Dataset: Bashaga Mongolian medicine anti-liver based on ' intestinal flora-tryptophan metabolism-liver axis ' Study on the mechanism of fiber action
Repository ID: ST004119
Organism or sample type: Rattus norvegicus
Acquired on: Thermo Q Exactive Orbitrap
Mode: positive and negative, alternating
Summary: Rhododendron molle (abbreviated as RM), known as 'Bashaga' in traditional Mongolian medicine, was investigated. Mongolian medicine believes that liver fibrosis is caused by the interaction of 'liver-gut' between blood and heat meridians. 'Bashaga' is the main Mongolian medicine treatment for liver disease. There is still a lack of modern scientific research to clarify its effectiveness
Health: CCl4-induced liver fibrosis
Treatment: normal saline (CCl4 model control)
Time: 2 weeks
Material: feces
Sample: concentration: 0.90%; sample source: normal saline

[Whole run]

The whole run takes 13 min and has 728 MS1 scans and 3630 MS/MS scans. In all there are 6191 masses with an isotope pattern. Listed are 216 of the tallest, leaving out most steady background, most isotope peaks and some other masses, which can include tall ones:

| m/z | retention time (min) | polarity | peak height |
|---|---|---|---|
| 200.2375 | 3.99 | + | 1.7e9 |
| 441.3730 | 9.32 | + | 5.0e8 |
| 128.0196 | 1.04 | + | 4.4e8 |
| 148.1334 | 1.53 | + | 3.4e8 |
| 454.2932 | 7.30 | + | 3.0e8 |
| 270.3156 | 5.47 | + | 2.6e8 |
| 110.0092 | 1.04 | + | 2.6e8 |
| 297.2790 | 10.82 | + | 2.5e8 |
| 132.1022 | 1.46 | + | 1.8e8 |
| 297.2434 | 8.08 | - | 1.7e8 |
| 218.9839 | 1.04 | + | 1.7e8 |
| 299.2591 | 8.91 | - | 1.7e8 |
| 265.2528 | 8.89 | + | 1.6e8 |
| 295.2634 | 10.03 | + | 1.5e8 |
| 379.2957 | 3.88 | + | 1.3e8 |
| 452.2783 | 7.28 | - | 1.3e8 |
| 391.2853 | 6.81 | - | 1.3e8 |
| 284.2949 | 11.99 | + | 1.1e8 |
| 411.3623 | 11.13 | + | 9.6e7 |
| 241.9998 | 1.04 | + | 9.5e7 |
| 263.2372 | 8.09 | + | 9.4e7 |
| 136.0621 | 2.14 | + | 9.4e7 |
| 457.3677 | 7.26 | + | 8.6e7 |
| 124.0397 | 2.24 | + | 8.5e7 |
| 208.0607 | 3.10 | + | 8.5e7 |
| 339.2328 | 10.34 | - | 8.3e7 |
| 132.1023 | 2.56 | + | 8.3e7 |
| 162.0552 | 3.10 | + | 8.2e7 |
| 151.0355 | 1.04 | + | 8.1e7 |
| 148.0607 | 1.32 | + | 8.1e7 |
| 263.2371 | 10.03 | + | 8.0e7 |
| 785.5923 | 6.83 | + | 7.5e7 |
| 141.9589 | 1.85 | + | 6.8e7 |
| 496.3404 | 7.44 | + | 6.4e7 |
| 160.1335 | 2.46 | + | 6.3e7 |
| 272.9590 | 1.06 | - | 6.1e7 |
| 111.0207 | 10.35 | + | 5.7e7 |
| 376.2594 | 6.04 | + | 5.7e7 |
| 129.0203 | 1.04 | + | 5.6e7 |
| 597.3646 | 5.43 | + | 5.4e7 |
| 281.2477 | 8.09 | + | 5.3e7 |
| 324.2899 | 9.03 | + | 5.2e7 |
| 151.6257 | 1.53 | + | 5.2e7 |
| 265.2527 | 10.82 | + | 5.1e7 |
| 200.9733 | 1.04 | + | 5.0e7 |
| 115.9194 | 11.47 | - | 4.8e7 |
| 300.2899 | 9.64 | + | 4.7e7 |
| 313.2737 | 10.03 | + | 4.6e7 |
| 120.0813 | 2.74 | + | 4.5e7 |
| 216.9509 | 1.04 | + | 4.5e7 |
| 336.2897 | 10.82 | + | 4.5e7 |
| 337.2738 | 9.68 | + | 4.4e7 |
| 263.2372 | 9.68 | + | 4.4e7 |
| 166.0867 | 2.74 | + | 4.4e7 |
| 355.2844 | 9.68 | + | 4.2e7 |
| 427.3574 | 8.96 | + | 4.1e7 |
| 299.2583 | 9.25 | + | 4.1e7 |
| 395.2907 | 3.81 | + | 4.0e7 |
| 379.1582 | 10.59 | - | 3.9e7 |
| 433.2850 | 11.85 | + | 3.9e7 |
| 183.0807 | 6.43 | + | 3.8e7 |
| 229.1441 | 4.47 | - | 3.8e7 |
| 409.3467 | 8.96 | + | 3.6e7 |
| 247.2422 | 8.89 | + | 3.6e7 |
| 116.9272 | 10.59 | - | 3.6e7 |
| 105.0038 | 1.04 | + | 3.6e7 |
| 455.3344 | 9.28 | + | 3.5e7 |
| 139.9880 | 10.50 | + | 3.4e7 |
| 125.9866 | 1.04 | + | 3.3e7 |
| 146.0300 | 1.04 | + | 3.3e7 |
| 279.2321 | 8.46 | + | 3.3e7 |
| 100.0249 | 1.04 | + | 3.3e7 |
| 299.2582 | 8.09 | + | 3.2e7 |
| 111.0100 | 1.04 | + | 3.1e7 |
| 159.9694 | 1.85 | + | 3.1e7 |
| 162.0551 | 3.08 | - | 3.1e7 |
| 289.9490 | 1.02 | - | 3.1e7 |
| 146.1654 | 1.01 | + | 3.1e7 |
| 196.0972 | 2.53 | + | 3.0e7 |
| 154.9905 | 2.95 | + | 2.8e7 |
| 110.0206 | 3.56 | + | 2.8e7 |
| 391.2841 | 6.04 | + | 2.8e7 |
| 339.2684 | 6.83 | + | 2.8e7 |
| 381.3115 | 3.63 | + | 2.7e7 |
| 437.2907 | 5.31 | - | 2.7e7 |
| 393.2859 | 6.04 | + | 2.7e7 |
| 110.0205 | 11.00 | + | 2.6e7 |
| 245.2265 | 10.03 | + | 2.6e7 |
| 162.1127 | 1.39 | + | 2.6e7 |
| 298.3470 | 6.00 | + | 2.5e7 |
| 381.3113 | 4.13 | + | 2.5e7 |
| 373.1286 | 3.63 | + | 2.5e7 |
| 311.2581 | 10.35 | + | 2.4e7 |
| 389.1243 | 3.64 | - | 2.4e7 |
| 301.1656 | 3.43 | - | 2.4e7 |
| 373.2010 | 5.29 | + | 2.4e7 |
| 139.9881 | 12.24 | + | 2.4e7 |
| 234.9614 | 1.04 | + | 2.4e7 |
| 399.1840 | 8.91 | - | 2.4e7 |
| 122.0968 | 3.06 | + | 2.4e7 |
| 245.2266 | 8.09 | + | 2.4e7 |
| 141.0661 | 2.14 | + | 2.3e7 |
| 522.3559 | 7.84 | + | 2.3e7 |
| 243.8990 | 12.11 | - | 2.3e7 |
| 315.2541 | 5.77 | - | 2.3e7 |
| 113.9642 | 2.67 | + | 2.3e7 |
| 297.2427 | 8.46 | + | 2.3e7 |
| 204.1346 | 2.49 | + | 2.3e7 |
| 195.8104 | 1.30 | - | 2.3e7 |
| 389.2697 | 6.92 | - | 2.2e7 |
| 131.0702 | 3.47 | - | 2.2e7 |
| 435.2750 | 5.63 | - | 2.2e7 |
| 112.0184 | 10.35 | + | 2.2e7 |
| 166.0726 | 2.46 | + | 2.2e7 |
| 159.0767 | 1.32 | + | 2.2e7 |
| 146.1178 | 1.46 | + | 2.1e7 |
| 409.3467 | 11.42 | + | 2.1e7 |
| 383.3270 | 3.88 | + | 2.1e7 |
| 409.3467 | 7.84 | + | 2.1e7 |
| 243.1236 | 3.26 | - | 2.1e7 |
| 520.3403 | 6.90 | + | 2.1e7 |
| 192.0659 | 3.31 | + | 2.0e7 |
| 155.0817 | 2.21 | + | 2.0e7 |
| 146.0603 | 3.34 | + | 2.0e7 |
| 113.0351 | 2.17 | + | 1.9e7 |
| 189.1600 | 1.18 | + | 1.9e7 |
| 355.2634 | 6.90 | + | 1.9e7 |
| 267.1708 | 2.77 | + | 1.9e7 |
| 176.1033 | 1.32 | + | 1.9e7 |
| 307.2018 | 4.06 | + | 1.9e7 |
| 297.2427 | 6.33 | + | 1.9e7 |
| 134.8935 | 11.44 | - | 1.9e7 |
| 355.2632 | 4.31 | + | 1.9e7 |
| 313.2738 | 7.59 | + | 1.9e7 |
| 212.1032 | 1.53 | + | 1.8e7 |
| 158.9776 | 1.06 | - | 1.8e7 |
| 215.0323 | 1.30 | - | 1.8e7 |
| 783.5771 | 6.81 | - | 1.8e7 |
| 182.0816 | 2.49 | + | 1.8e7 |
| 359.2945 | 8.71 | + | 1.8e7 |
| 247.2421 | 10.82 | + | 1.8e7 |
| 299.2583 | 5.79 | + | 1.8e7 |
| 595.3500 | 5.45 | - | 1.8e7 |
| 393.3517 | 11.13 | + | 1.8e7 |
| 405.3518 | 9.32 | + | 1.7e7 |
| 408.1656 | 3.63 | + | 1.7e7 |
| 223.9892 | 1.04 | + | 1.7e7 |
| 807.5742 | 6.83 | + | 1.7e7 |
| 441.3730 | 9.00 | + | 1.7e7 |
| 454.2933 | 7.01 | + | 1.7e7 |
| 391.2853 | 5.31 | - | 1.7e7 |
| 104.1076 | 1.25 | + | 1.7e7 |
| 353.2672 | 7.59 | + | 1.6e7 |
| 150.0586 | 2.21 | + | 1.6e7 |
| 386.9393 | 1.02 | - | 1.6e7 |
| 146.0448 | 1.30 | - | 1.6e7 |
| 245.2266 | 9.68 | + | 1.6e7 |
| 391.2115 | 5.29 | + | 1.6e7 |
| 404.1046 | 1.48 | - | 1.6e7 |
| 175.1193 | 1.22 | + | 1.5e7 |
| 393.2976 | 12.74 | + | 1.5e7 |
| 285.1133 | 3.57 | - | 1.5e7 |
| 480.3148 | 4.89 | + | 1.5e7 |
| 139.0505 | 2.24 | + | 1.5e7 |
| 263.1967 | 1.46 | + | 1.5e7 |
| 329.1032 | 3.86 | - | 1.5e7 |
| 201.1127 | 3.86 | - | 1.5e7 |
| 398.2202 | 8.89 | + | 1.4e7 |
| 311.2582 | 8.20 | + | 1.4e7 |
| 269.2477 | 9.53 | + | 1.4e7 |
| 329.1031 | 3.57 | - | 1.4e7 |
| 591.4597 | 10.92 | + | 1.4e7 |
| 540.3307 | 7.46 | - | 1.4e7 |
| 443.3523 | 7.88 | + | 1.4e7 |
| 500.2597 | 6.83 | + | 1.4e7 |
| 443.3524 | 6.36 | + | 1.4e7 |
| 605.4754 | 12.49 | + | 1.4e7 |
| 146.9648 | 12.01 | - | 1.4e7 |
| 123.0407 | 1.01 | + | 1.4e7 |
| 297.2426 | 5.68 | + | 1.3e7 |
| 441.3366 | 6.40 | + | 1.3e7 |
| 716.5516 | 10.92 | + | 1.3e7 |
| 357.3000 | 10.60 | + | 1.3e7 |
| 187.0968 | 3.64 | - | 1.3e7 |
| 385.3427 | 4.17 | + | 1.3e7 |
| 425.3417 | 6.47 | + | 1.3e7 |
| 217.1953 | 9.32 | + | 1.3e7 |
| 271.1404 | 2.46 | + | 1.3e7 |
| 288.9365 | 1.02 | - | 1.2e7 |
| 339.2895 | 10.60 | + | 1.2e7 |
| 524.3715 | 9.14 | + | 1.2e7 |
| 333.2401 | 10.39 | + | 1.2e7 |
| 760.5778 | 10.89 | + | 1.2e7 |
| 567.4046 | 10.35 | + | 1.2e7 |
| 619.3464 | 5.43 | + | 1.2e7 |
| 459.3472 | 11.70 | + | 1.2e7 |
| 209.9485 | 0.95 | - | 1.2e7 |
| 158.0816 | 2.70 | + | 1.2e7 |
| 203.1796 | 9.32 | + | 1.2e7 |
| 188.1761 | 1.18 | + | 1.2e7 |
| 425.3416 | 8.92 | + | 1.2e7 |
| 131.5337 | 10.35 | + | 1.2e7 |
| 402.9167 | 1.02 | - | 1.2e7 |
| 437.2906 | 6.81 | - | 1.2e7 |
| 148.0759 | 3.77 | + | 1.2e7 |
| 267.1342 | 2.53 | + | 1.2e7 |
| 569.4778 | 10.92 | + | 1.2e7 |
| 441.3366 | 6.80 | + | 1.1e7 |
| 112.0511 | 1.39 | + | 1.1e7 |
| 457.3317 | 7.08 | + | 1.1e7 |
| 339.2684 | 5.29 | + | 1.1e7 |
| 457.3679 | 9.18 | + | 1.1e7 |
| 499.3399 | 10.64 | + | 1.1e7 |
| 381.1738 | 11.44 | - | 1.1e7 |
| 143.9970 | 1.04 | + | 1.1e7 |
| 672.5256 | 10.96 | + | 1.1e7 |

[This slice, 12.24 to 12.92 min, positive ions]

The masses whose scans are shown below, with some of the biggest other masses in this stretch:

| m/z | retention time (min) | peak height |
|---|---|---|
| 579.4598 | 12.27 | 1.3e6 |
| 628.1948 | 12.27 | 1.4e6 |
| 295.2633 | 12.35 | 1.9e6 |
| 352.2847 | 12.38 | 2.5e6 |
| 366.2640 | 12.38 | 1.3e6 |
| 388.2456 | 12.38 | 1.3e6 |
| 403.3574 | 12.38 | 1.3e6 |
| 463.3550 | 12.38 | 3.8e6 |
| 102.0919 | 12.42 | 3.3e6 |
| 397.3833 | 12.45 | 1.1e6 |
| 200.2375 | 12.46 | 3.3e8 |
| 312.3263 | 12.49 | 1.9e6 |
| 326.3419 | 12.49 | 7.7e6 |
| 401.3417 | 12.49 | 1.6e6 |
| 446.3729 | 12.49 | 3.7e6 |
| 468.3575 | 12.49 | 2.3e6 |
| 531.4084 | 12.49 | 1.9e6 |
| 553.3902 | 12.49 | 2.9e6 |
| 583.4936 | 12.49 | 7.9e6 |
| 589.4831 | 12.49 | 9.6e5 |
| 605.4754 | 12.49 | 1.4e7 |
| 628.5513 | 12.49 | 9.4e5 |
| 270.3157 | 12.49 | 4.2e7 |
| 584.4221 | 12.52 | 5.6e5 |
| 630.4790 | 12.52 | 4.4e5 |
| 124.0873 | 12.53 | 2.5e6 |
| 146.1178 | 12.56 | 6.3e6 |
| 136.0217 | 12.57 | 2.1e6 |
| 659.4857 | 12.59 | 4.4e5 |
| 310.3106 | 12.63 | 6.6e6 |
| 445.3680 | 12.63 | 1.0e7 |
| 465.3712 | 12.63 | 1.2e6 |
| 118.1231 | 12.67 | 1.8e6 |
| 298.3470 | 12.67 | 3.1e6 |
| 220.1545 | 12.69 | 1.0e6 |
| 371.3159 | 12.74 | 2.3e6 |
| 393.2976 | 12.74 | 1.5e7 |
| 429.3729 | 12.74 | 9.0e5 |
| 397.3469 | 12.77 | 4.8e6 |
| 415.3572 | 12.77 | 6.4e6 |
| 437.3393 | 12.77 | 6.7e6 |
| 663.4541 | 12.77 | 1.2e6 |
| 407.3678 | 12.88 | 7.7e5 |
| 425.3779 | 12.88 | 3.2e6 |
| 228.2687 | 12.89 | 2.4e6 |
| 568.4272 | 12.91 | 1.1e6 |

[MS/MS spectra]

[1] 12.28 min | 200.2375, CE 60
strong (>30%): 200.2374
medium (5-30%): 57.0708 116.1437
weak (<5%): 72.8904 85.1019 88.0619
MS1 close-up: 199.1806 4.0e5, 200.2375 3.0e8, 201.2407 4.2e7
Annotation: The ion is C13H30N+. Likely class: Organonitrogen compounds.

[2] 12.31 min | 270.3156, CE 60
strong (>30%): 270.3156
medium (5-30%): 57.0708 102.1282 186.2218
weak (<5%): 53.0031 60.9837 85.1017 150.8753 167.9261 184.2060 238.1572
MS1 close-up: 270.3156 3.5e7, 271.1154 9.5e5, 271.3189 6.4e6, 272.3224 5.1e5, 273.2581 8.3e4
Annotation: The ion is C18H40N+. Likely class: Organonitrogen compounds.

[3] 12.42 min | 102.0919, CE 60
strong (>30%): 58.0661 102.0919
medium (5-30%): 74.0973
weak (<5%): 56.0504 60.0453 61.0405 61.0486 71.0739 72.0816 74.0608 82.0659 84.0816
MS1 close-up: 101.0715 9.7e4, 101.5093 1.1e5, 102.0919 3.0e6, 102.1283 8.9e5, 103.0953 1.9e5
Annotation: Fragment formulas: 74.0973 C4H12N+, 58.0661 C3H8N+, 56.0504 C3H6N+. The ion is C5H12NO+.

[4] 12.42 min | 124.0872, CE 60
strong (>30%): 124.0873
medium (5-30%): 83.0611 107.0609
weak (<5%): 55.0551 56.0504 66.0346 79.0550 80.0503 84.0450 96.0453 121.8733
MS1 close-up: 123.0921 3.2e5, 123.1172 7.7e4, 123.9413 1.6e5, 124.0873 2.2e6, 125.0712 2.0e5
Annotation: The ion is C6H10N3+. Likely class: Diazines.

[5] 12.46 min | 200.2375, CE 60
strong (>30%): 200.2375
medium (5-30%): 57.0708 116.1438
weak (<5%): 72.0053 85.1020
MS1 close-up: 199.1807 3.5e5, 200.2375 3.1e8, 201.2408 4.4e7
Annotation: Assigned product ions: 116.1438 C7H18N+, 85.1020 C6H13+, 57.0708 C4H9+. The ion is C13H30N+. Likely class: Organonitrogen compounds.

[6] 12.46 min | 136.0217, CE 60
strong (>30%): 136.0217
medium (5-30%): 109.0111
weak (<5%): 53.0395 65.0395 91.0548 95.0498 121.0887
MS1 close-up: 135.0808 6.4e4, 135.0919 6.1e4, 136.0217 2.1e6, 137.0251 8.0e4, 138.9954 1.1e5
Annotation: The ion is C7H6NS+. Likely class: Benzothiazoles.

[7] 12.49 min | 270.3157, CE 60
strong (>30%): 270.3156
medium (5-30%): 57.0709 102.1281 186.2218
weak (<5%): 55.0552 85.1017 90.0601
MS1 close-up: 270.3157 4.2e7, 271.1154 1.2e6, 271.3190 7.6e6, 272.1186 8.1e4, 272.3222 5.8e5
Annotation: Fragment formulas: 186.2218 C12H28N+, 57.0709 C4H9+. The ion is C18H40N+. Likely class: Organonitrogen compounds.

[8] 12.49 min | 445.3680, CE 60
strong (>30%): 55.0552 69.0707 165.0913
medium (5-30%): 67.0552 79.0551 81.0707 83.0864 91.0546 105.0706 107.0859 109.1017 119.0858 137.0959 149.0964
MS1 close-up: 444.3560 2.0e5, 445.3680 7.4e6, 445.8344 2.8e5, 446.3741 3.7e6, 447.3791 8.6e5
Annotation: Assigned product ions: 165.0913 C10H13O2+, 69.0707 C5H9+, 55.0552 C4H7+. The ion is C29H49O3+. Likely class: Prenol lipids.

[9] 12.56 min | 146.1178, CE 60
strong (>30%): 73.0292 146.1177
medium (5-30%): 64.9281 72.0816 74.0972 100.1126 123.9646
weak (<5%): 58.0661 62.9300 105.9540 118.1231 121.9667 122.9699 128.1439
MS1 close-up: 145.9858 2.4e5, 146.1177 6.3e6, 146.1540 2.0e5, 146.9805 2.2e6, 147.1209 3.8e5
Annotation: The ion is C7H16NO2+.

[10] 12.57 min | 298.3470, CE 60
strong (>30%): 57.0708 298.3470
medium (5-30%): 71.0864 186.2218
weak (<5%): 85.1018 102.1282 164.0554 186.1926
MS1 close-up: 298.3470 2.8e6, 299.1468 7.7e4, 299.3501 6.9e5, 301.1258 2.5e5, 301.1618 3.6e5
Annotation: The ion is C20H44N+. Likely class: Organonitrogen compounds.

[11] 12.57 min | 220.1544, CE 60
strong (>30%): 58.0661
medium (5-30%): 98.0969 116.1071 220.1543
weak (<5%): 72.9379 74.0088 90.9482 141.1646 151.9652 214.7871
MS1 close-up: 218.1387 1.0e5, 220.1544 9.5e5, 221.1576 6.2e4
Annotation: The ion is C10H22NO4+.

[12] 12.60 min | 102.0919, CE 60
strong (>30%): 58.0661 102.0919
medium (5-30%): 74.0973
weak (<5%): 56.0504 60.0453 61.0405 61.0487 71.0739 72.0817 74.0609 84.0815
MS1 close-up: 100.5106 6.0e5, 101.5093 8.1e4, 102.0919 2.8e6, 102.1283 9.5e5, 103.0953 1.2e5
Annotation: The ion is C5H12NO+.

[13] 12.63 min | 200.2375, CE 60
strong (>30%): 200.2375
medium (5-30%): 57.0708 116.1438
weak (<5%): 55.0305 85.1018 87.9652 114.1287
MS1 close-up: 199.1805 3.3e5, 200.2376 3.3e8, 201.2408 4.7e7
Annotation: The ion is C13H30N+. Likely class: Organonitrogen compounds.

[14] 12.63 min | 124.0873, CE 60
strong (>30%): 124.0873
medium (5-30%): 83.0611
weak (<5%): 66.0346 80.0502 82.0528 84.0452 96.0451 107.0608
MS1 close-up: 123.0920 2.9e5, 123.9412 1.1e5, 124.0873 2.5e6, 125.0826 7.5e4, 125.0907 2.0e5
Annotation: The ion is C6H10N3+.

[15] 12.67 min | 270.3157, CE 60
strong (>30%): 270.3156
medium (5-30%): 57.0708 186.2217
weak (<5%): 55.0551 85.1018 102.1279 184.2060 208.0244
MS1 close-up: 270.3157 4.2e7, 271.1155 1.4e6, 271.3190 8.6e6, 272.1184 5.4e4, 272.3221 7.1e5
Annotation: Fragments: 186.2217 C12H28N+, 102.1279 C6H16N+, 85.1018 C6H13+, 57.0708 C4H9+. The ion is C18H40N+. Likely class: Organonitrogen compounds.

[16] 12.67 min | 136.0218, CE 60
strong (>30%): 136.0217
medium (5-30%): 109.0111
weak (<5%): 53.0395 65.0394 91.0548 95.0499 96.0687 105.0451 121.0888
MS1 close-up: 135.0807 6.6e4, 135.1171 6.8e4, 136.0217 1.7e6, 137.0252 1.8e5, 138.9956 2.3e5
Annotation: The ion is C7H6NS+. Likely class: Benzothiazoles.

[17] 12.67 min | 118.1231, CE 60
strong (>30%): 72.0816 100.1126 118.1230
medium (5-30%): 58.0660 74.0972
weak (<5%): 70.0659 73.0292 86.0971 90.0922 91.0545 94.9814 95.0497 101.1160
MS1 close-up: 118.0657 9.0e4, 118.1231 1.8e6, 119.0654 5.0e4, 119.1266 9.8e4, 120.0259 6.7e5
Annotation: N,N-Diethylethanolamine, CCN(CC)CCO; C6H15NO, [M+H]+. No standard was run. Likely class: Organonitrogen compounds.
Candidates for C6H15NO [M+H]+, with the chance of each:
0.96 N,N-Diethylethanolamine, CCN(CC)CCO
0.04 something else

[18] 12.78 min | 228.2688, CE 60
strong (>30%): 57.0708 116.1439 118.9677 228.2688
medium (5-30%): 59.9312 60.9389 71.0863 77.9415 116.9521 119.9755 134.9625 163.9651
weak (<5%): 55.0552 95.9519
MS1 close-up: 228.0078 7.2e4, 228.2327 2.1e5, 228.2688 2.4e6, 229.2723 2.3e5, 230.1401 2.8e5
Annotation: Best ion formula, uncertain: C15H34N+.

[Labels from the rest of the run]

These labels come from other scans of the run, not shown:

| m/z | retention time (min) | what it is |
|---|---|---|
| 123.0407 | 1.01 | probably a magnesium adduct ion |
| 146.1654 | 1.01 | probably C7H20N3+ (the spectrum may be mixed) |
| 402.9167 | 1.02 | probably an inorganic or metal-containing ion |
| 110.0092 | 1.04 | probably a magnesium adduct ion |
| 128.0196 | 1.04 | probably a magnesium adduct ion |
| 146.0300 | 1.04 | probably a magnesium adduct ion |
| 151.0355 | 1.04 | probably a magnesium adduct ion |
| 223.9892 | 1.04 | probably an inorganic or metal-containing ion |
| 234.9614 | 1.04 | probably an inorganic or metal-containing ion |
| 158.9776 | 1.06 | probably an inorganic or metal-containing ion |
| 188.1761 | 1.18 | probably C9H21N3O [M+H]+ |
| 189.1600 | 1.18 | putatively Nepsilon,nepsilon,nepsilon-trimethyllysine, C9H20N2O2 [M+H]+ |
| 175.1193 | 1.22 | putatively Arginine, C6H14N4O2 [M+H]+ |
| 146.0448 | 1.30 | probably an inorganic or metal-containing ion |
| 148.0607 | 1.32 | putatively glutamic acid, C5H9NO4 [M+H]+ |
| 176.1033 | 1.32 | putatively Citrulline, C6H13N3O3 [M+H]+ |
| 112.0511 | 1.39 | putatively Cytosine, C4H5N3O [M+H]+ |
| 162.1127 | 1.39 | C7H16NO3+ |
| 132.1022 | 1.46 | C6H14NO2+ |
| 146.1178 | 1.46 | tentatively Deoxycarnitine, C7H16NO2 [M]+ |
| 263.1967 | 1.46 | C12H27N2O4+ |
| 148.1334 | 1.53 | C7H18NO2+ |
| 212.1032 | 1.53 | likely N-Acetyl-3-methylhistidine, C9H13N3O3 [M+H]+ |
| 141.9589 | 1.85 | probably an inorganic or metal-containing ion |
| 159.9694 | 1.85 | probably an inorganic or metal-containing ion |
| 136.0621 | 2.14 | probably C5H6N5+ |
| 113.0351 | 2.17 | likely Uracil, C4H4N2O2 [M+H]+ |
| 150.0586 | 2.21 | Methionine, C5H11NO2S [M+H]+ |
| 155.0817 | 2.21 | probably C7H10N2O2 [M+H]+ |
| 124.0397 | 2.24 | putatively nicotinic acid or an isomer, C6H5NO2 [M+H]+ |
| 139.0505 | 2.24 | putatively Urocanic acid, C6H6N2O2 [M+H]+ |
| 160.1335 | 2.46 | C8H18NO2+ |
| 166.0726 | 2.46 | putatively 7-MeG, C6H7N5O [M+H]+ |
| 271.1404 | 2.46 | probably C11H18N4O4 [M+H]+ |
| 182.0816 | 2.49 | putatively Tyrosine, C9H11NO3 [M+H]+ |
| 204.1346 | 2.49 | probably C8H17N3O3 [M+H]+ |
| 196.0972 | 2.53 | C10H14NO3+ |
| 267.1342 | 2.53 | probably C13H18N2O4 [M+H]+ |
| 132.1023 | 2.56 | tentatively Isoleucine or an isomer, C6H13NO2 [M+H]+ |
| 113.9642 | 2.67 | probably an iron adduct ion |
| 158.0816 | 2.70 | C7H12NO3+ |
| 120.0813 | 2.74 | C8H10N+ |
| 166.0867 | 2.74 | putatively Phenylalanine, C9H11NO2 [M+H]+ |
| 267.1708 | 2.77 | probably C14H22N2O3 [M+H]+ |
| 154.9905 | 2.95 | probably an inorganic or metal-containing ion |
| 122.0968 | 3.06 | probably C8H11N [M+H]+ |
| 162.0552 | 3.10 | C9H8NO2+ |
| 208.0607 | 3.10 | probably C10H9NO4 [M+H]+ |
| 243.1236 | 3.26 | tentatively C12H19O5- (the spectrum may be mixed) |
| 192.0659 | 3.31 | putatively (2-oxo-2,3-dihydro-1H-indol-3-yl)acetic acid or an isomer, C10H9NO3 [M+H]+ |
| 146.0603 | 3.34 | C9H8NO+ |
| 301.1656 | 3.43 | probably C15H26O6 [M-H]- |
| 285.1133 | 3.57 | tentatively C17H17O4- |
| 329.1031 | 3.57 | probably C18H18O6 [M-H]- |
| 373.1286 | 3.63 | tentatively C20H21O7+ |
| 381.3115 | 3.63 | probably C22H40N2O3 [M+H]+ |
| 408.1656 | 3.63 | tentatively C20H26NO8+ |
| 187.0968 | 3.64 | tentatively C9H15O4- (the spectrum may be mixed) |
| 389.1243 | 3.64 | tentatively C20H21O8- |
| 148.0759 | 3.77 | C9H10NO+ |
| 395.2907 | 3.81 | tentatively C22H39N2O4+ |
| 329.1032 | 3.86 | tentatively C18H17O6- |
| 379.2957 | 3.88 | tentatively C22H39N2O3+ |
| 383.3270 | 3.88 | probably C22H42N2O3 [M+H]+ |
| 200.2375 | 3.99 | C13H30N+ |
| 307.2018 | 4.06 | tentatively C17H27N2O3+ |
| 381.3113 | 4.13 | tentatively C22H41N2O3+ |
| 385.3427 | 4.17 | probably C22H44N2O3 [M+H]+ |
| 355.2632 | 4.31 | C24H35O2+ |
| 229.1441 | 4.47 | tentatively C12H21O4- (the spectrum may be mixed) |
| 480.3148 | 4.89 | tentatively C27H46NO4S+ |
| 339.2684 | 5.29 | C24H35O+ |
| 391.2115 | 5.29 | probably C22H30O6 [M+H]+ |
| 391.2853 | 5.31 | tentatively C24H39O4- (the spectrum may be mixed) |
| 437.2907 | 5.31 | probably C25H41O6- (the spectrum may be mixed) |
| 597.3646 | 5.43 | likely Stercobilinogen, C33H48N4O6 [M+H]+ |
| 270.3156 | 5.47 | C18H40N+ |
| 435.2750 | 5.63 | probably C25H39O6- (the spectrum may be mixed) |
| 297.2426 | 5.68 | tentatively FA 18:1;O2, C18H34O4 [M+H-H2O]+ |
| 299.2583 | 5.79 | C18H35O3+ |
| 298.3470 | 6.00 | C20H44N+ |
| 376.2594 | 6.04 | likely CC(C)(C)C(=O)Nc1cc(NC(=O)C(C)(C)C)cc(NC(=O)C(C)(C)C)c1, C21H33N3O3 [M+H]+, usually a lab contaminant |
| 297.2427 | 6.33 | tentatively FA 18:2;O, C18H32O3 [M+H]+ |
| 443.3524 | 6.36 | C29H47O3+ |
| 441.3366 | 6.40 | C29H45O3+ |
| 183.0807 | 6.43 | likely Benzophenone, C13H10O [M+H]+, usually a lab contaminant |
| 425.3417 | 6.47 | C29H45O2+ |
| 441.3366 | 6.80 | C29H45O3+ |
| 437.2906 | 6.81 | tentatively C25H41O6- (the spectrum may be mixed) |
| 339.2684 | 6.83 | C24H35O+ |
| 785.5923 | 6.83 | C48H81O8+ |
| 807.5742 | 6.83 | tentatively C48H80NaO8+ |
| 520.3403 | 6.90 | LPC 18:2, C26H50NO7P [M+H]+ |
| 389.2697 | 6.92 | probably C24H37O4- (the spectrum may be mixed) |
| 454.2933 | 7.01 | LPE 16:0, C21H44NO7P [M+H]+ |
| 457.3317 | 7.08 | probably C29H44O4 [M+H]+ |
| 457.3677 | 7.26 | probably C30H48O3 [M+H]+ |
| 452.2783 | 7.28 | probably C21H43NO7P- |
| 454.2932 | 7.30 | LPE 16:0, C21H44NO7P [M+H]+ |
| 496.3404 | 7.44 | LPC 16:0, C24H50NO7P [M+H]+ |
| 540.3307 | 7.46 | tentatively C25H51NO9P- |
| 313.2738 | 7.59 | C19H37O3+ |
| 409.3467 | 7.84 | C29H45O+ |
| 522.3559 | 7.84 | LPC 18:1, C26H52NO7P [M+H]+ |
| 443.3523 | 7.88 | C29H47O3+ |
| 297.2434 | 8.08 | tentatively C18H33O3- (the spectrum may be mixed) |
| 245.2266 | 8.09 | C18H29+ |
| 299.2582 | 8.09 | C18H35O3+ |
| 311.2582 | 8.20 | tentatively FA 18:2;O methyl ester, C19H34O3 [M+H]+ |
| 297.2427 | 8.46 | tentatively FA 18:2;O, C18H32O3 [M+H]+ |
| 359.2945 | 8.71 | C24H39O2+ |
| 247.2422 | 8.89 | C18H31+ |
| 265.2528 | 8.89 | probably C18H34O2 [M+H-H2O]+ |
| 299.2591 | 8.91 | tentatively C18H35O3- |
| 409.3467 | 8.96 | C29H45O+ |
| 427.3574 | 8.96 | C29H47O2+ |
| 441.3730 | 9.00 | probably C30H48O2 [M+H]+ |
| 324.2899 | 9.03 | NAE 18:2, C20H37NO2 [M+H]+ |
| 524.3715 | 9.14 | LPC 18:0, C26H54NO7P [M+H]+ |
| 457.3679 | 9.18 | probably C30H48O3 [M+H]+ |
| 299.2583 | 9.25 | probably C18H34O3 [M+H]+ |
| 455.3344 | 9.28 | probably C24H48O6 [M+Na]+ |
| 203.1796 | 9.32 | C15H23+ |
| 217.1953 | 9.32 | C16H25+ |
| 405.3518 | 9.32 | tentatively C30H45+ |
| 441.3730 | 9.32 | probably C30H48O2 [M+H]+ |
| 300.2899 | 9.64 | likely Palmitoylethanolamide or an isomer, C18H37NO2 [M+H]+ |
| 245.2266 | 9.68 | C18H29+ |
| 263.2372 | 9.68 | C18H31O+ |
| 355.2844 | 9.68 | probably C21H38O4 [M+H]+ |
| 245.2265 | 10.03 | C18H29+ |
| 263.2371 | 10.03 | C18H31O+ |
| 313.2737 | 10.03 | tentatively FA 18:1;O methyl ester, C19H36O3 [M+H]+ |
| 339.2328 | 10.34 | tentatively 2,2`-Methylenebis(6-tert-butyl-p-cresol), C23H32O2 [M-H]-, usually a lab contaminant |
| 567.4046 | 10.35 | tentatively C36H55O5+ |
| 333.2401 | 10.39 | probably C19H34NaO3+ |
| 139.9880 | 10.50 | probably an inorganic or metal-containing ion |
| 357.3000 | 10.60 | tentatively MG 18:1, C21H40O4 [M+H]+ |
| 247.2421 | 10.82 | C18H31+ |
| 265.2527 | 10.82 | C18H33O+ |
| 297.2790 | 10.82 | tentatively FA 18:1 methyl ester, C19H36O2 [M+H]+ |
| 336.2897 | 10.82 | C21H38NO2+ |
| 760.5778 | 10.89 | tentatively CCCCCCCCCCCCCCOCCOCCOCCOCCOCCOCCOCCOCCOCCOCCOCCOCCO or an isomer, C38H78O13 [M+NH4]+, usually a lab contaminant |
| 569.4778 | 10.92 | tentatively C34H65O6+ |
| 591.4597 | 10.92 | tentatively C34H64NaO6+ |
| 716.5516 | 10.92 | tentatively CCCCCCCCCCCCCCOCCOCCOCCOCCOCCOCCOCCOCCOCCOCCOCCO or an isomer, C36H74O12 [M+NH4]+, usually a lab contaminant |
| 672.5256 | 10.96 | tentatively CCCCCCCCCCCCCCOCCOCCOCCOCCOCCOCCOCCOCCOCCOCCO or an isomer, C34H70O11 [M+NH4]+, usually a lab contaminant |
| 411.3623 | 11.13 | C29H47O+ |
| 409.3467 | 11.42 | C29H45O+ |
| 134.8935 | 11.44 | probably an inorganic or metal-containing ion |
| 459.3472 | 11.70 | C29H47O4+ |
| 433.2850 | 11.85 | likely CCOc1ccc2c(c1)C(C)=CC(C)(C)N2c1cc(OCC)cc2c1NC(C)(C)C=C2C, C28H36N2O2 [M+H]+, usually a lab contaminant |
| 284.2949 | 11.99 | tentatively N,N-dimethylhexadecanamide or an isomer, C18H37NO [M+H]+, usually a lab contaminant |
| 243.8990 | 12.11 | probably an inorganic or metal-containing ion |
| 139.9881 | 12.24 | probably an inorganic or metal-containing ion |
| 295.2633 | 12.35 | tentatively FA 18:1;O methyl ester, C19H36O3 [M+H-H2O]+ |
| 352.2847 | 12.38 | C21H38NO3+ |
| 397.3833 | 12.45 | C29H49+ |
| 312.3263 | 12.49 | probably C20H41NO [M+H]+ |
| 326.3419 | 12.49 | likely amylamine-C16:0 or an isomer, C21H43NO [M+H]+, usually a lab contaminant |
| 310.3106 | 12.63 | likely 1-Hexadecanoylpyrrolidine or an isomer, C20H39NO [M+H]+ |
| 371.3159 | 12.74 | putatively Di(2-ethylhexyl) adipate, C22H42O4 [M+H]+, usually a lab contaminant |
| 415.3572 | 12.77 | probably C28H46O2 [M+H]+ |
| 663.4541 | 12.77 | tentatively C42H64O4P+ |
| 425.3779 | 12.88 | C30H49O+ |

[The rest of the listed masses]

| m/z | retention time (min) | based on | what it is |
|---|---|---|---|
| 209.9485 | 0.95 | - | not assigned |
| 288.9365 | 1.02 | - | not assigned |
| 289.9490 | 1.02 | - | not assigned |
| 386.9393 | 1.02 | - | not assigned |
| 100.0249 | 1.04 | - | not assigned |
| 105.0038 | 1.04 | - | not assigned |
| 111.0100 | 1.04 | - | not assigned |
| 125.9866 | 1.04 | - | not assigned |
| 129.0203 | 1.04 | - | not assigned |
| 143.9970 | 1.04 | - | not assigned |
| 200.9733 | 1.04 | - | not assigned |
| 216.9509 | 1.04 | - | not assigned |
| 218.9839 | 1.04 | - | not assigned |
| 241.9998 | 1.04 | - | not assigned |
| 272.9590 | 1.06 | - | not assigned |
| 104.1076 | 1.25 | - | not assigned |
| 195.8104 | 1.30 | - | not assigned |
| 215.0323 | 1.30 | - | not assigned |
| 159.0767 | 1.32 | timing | probably [M+H-NH3]+ of the molecule that gives 176.1033 (putatively Citrulline) |
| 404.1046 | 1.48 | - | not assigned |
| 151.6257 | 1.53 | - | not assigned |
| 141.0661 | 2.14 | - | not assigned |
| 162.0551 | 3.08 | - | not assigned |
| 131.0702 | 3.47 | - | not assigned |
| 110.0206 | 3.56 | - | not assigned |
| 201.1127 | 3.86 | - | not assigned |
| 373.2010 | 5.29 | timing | probably [M+H-H2O]+ of the molecule that gives 391.2115 (C22H30O6) |
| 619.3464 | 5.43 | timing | probably [M+Na]+ of the molecule that gives 597.3646 (likely Stercobilinogen) |
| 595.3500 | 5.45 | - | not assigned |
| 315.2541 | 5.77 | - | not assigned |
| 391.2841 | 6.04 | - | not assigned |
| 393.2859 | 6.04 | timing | probably [M+NH4]+ of the molecule that gives 376.2594 (C21H33N3O3), usually a lab contaminant |
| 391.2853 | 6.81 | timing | probably [M-H]- of the molecule that gives 437.2906 (tentatively C24H40O4) |
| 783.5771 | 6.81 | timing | probably [2M-H]- of the molecule that gives 437.2906 (tentatively C24H40O4) |
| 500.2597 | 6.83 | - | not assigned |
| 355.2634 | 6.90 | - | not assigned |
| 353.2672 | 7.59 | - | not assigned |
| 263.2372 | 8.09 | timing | probably [M+H-2H2O]+ of the molecule that gives 299.2582 (C18H34O3) |
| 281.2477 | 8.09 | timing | probably [M+H-H2O]+ of the molecule that gives 299.2582 (C18H34O3) |
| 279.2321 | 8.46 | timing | probably [M+H-H2O]+ of the molecule that gives 297.2427 (tentatively FA 18:2;O) |
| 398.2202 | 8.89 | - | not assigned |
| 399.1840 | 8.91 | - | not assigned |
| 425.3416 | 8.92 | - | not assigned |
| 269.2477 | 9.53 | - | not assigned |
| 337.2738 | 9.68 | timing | probably [M+H-H2O]+ of the molecule that gives 355.2844 (C21H38O4) |
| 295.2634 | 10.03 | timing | probably [M+H-H2O]+ of the molecule that gives 313.2737 (tentatively FA 18:1;O methyl ester) |
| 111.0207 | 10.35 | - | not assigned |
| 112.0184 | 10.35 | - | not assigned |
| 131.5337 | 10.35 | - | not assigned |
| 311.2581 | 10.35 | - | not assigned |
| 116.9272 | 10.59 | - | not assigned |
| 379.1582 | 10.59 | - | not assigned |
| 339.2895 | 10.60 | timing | probably [M+H-H2O]+ of the molecule that gives 357.3000 (tentatively MG 18:1) |
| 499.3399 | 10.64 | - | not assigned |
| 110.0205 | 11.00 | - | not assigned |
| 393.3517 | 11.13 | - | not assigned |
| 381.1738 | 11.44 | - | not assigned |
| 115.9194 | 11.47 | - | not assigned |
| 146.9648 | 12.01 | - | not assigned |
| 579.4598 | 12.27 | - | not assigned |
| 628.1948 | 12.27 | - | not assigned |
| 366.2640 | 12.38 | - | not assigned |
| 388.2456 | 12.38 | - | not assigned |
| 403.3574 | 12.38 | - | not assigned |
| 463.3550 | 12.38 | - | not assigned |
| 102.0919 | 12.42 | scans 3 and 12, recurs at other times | C5H12NO+ (perhaps background, or a peak's tail) |
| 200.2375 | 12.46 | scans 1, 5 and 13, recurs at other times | C13H30N+ (perhaps background, or a peak's tail) |
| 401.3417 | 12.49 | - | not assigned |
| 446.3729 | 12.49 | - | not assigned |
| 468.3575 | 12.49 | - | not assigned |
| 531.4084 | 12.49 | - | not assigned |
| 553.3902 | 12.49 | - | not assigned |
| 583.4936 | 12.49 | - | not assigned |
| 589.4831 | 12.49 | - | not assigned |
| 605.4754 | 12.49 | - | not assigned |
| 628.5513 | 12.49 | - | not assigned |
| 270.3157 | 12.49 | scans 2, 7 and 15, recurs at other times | C18H40N+ (perhaps background, or a peak's tail) |
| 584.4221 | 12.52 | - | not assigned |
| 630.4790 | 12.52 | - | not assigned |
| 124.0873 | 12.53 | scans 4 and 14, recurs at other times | C6H10N3+ (perhaps background, or a peak's tail) |
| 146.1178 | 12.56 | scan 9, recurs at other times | C7H16NO2+ (perhaps background, or a peak's tail) |
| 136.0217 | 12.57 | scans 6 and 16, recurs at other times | C7H6NS+ (perhaps background, or a peak's tail) |
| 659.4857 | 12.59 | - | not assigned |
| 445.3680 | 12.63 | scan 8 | C29H49O3+ |
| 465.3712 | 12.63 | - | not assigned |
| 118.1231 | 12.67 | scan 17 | N,N-Diethylethanolamine, C6H15NO [M+H]+, usually a lab contaminant |
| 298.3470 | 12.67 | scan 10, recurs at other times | C20H44N+ (perhaps background, or a peak's tail) |
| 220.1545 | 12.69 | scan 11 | C10H22NO4+ |
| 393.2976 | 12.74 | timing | probably [M+Na]+ of the molecule that gives 371.3159 (putatively Di(2-ethylhexyl) adipate), usually a lab contaminant |
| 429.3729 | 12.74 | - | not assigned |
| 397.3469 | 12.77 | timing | probably [M+H-H2O]+ of the molecule that gives 415.3572 (C28H46O2) |
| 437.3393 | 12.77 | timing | probably [M+Na]+ of the molecule that gives 415.3572 (C28H46O2) |
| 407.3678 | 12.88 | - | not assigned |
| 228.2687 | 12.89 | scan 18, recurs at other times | tentatively C15H34N+ (perhaps background, or a peak's tail) |
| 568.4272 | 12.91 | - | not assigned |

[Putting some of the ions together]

- At 1.32 min, 2 masses probably come from one molecule, putatively Citrulline (C6H13N3O3): 176.1033 [M+H]+ and 159.0767 [M+H-NH3]+.
- At 5.29 min, 2 masses probably come from one molecule, C22H30O6: 391.2115 [M+H]+ and 373.2010 [M+H-H2O]+.
- At 5.43 min, 2 masses probably come from one molecule, likely Stercobilinogen (C33H48N4O6): 597.3646 [M+H]+ and 619.3464 [M+Na]+.
- At 6.04 min, 2 masses probably come from one molecule, likely CC(C)(C)C(=O)Nc1cc(NC(=O)C(C)(C)C)cc(NC(=O)C(C)(C)C)c1 (C21H33N3O3), usually a lab contaminant: 376.2594 [M+H]+ and 393.2859 [M+NH4]+.
- At 6.81 min, 3 masses probably come from one molecule, C24H40O4: 437.2906 [M+HCOO]-, 391.2853 [M-H]- and 783.5771 [2M-H]-.
- At 8.09 min, 3 masses probably come from one molecule, C18H34O3: 299.2582 [M+H]+, 281.2477 [M+H-H2O]+ and 263.2372 [M+H-2H2O]+.
- At 8.46 min, 2 masses probably come from one molecule, tentatively FA 18:2;O (C18H32O3): 297.2427 [M+H]+ and 279.2321 [M+H-H2O]+.
- At 9.68 min, 2 masses probably come from one molecule, C21H38O4: 355.2844 [M+H]+ and 337.2738 [M+H-H2O]+.
- At 10.03 min, 2 masses probably come from one molecule, tentatively FA 18:1;O methyl ester (C19H36O3): 313.2737 [M+H]+ and 295.2634 [M+H-H2O]+.
- At 10.60 min, 2 masses probably come from one molecule, tentatively MG 18:1 (C21H40O4): 357.3000 [M+H]+ and 339.2895 [M+H-H2O]+.
- At 12.74 min, 2 masses probably come from one molecule, putatively Di(2-ethylhexyl) adipate (C22H42O4), usually a lab contaminant: 371.3159 [M+H]+ and 393.2976 [M+Na]+.
- At 12.77 min, 3 masses probably come from one molecule, C28H46O2: 415.3572 [M+H]+, 437.3393 [M+Na]+ and 397.3469 [M+H-H2O]+.